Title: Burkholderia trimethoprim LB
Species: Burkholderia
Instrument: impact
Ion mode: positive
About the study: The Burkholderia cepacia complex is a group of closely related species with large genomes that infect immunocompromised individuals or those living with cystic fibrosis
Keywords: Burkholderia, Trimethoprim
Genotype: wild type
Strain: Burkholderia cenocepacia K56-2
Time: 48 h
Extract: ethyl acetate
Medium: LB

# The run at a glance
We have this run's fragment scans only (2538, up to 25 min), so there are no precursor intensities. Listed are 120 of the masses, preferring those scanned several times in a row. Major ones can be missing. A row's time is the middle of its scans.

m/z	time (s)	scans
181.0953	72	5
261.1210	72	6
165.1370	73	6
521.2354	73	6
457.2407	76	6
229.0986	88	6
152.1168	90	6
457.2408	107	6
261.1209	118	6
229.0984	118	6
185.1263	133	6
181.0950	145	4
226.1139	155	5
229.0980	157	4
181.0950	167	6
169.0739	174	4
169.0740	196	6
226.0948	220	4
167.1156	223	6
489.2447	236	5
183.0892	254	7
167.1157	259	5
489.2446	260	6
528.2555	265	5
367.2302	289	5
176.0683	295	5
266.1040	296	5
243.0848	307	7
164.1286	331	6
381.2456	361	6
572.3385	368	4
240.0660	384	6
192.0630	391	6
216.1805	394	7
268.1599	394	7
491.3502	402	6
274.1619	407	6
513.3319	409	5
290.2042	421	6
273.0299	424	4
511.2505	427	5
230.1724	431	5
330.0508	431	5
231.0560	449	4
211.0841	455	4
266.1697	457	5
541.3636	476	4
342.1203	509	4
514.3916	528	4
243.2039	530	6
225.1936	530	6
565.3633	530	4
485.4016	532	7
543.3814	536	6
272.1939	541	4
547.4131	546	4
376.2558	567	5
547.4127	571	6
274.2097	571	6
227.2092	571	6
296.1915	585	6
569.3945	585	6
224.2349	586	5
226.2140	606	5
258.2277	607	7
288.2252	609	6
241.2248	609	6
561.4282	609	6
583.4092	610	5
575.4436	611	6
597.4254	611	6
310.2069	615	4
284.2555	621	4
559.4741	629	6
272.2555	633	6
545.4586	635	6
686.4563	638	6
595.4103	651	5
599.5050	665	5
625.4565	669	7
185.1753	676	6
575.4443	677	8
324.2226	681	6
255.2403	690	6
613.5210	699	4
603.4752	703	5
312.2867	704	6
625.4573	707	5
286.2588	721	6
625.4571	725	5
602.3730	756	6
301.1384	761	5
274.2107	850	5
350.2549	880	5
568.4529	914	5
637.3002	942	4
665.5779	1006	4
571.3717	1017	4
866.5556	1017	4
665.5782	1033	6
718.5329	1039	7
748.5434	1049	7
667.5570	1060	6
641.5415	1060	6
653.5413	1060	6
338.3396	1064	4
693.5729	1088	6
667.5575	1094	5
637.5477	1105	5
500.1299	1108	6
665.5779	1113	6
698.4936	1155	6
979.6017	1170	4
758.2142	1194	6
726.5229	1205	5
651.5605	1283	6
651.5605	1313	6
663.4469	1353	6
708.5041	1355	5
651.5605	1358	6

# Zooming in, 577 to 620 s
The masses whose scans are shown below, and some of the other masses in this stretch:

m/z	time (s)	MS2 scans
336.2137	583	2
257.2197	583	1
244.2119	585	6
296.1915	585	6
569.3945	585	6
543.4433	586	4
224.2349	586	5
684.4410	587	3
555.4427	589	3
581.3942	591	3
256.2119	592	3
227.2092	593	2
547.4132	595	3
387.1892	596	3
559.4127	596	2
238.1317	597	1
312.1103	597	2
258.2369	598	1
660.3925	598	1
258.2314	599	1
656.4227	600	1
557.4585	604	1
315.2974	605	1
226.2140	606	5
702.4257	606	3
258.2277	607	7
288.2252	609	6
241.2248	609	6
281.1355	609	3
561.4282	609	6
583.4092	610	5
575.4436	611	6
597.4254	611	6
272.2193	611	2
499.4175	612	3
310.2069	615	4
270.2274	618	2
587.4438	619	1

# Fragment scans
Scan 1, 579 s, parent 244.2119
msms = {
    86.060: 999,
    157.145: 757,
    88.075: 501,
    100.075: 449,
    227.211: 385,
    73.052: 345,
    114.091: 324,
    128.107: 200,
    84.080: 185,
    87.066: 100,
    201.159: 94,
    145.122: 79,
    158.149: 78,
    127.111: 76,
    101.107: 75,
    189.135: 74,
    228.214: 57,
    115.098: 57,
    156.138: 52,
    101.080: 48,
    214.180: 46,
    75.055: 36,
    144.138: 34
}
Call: Low-mass fragments fit 101.107 C5H13N2+. Formula: undetermined. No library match.

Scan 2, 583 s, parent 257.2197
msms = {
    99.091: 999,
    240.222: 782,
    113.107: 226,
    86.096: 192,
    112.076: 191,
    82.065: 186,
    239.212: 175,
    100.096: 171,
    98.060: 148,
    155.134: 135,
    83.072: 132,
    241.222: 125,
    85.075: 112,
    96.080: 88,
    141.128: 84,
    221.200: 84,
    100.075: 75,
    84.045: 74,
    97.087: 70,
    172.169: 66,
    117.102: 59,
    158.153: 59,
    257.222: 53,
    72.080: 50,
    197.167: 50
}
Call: Neutral losses: H2O to 239.212. Low-mass fragments fit 96.080 C6H10N+. Formula: undetermined. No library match.

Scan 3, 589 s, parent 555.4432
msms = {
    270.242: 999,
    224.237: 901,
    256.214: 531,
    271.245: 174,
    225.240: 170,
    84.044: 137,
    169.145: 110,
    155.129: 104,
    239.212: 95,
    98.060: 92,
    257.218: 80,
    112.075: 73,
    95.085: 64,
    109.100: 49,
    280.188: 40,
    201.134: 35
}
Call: Low-mass fragments fit 98.060 C5H8NO+, 95.085 C7H11+, 84.044 C4H6NO+. Formula: undetermined. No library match.

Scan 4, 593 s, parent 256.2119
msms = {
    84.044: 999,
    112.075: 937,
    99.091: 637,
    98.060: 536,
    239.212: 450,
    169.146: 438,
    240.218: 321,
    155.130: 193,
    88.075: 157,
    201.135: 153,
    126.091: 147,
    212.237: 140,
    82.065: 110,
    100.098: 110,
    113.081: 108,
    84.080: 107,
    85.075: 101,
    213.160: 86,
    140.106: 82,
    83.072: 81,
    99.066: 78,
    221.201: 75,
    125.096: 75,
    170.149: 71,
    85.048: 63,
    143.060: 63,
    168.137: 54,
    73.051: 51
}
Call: Low-mass fragments fit 99.091 C5H11N2+, 85.075 C4H9N2+. Formula: undetermined. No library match.

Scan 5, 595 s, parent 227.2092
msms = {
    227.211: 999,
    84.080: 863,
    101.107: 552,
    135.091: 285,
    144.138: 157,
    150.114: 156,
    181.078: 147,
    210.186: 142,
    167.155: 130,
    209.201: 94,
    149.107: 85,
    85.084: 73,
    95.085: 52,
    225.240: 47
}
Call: Tentative composition C13H27N2O+. The call may need more than this one scan.
Assigned peaks:
84.080 C5H10N+ loss of C8H17NO
95.085 C7H11+ loss of C6H16N2O
101.107 C5H13N2+ loss of C8H14O
144.138 C8H18NO+ loss of C5H9N
167.155 C10H19N2+ loss of C3H8O
209.201 C13H25N2+ loss of H2O
227.211 C13H27N2O+ precursor

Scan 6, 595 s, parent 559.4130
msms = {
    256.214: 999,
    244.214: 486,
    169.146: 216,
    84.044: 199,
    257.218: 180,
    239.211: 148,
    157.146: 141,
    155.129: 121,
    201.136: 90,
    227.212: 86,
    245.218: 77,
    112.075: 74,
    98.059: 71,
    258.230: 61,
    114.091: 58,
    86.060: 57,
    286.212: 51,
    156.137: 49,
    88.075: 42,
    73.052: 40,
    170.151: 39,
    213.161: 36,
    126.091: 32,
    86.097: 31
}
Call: Low-mass fragments fit 114.091 C6H12NO+, 86.060 C4H8NO+, 84.044 C4H6NO+. Commonly read as 84.044 (glutamate or glutamine fragment), though other structures fit. Formula: undetermined. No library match.

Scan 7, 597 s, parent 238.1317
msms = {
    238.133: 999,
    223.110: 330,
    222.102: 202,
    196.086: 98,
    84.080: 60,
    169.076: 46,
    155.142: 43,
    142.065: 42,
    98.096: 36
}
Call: C15H16N3+; most likely C15H15N3 as [M+H]+. No structure assigned.
Assigned peaks:
84.080 C5H10N+ loss of C10H6N2
142.065 C10H8N+ loss of C5H8N2
169.076 C11H9N2+ loss of C4H7N
196.086 C12H10N3+ loss of C3H6
222.102 C14H12N3+ loss of CH4
223.110 C14H13N3+•
238.133 C15H16N3+ precursor

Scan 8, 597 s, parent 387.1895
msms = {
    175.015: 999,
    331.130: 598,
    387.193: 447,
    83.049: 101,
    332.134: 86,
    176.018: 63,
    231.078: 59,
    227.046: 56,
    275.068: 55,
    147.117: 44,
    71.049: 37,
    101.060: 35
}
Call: Tentative composition C21H27N2O5+. This scan alone may not settle the call.

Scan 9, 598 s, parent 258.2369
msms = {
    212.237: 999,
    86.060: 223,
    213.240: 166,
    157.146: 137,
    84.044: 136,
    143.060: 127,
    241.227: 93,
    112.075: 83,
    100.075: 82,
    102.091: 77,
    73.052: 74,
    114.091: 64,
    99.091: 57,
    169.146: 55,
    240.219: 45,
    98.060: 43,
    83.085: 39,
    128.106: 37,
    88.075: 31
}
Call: Formula: undetermined. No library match.

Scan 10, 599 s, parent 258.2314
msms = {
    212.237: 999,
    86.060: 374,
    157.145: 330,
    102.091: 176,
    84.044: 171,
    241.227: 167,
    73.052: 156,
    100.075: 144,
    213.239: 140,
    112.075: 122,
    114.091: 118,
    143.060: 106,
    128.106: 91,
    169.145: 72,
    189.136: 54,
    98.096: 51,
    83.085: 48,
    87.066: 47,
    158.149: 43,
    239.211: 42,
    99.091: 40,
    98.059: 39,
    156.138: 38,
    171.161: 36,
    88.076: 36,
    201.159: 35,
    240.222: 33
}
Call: Formula: undetermined. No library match.

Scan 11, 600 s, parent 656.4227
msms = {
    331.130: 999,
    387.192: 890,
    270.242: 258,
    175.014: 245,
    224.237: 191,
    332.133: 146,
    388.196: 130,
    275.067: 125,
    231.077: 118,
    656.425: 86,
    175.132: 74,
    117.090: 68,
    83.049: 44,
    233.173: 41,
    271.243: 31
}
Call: Tentative formulas, best first: C35H63NO8P+, score 0.54. Top candidate: [M+H]+ of C35H62NO8P. If C35H63NO8P+: fragments: 387.192 C19H32O6P+, 331.130 C15H24O6P+, 275.067 C11H16O6P+, 270.242 C16H32NO2+, 233.173 C12H25O4+, 231.077 C10H16O4P+, 224.237 C15H30N+, 175.132 C9H19O3+, 175.014 C6H8O4P+, 117.090 C6H13O2+, 83.049 C5H7O+. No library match.

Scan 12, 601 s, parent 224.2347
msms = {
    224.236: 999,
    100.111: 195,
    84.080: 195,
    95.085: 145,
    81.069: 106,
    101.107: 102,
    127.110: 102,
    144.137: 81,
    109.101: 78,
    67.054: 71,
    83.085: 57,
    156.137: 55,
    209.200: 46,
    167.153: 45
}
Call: C15H30N+; most likely C15H29N as [M+H]+. No structure assigned.
Assigned peaks:
67.054 C5H7+ loss of C10H23N
81.069 C6H9+ loss of C9H21N
83.085 C6H11+ loss of C9H19N
84.080 C5H10N+ loss of C10H20
95.085 C7H11+ loss of C8H19N
100.111 C6H14N+ loss of C9H16
109.101 C8H13+ loss of C7H17N
224.236 C15H30N+ precursor

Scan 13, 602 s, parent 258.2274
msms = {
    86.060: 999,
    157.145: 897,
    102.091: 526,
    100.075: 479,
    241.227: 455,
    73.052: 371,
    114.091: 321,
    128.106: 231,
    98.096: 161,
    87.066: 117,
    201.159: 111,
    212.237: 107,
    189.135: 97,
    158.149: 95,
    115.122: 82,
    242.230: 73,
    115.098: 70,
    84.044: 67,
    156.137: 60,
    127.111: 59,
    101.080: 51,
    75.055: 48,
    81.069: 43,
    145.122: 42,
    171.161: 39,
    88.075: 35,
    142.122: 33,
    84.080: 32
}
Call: Low-mass fragments fit 115.122 C6H15N2+, 115.098 C4H11N4+. Formula: undetermined. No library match.

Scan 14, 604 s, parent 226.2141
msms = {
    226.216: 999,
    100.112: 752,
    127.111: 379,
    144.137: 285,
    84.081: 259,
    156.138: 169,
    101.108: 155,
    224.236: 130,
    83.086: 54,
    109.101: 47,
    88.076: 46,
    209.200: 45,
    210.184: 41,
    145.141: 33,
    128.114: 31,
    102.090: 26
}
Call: C14H28NO+; most likely C14H27NO as [M+H]+. No structure assigned.
Assigned peaks:
83.086 C6H11+ loss of C8H17NO
84.081 C5H10N+ loss of C9H18O
88.076 C4H10NO+ loss of C10H18
100.112 C6H14N+ loss of C8H14O
109.101 C8H13+ loss of C6H15NO
127.111 C8H15O+ loss of C6H13N
144.137 C8H18NO+ loss of C6H10
156.138 C9H18NO+ loss of C5H10
210.184 C13H24NO+ loss of CH4
226.216 C14H28NO+ precursor

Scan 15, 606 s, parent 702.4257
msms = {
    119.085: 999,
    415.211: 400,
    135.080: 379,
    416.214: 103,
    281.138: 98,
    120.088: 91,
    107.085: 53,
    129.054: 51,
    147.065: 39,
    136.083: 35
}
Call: Low-mass fragments fit 129.054 C6H9O3+, 119.085 C9H11+, 107.085 C8H11+. Tentative formulas, best first: C38H60N3O9+, score 0.12. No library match.

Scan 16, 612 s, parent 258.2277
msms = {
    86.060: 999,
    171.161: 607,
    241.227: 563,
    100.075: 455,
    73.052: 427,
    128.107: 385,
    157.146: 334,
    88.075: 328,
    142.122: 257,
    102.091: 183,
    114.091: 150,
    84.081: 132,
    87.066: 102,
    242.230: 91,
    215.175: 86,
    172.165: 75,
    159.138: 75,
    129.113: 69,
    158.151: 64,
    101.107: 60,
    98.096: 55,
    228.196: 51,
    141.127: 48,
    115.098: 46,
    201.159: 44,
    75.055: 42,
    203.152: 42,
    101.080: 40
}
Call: Low-mass fragments fit 101.107 C5H13N2+. Formula: undetermined. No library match.

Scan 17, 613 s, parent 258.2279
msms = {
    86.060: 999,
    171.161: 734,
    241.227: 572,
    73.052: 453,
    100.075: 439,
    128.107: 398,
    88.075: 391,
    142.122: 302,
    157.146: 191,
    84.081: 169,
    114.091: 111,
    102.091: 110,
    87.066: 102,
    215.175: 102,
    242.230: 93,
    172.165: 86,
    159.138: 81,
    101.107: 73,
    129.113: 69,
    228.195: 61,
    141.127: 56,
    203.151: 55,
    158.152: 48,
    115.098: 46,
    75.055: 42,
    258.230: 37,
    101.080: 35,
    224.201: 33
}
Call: Low-mass fragments fit 101.107 C5H13N2+. Formula: undetermined. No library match.

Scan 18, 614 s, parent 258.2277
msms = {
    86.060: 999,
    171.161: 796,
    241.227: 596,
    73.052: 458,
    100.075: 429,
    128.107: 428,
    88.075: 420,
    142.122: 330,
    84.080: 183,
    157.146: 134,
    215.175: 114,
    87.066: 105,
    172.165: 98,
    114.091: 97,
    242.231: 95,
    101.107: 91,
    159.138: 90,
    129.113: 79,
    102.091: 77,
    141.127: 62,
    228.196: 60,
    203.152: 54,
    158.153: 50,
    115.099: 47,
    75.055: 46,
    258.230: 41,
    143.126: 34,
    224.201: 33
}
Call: Low-mass fragments fit 101.107 C5H13N2+. Formula: undetermined. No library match.

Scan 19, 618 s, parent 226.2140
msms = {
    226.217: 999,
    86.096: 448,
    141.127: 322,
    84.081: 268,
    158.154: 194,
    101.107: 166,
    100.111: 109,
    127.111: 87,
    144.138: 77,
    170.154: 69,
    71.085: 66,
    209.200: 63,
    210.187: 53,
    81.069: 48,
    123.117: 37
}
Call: C14H28NO+; most likely C14H27NO as [M+H]+. No structure assigned.
Ranked candidates for C14H27NO [M+H]+:
0.10 C=CCCCNC(=O)CCCCCCCC (in silico)
0.90 other
Assigned peaks:
71.085 C5H11+ loss of C9H17NO
81.069 C6H9+ loss of C8H19NO
84.081 C5H10N+ loss of C9H18O
86.096 C5H12N+ loss of C9H16O
100.111 C6H14N+ loss of C8H14O
123.117 C9H15+ loss of C5H13NO
127.111 C8H15O+ loss of C6H13N
141.127 C9H17O+ loss of C5H11N
144.138 C8H18NO+ loss of C6H10
158.154 C9H20NO+ loss of C5H8
170.154 C10H20NO+ loss of C4H8
226.217 C14H28NO+ precursor

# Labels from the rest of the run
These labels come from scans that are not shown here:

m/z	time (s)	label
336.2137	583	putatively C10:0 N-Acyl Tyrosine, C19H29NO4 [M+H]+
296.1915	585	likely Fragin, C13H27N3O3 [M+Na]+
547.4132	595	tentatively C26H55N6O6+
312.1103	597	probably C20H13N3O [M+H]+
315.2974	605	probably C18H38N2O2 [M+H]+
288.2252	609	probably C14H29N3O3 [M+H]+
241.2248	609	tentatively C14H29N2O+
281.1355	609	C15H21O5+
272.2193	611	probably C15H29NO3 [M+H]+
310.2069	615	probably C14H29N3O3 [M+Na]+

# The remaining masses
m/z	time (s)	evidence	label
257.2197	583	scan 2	not assigned
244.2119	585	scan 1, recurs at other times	not assigned (perhaps background, or a peak's tail)
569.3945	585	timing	probably [2M+Na]+ of the molecule that gives 296.1915 (likely Fragin)
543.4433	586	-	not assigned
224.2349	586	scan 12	probably C15H29N [M+H]+
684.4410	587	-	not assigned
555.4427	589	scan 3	not assigned
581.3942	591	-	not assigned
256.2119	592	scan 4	not assigned
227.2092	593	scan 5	tentatively C13H27N2O+
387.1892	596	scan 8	tentatively C21H27N2O5+
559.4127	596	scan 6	not assigned
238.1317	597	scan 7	probably C15H15N3 [M+H]+
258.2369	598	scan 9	not assigned
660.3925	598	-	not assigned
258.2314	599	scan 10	not assigned
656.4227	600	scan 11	not assigned
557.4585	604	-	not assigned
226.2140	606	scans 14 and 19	probably C14H27NO [M+H]+
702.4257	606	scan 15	not assigned
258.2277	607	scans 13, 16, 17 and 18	not assigned
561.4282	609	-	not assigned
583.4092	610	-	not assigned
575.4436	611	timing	probably [2M+H]+ of the molecule that gives 288.2252 (C14H29N3O3)
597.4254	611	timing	probably [2M+Na]+ of the molecule that gives 288.2252 (C14H29N3O3)
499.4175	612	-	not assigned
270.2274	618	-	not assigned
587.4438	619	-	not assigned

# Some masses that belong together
- At 585 s, 2 masses probably come from one molecule, likely Fragin (C13H27N3O3): 296.1915 [M+Na]+ and 569.3945 [2M+Na]+.
- At 609 s, 3 masses probably come from one molecule, C14H29N3O3: 288.2252 [M+H]+, 575.4436 [2M+H]+ and 597.4254 [2M+Na]+.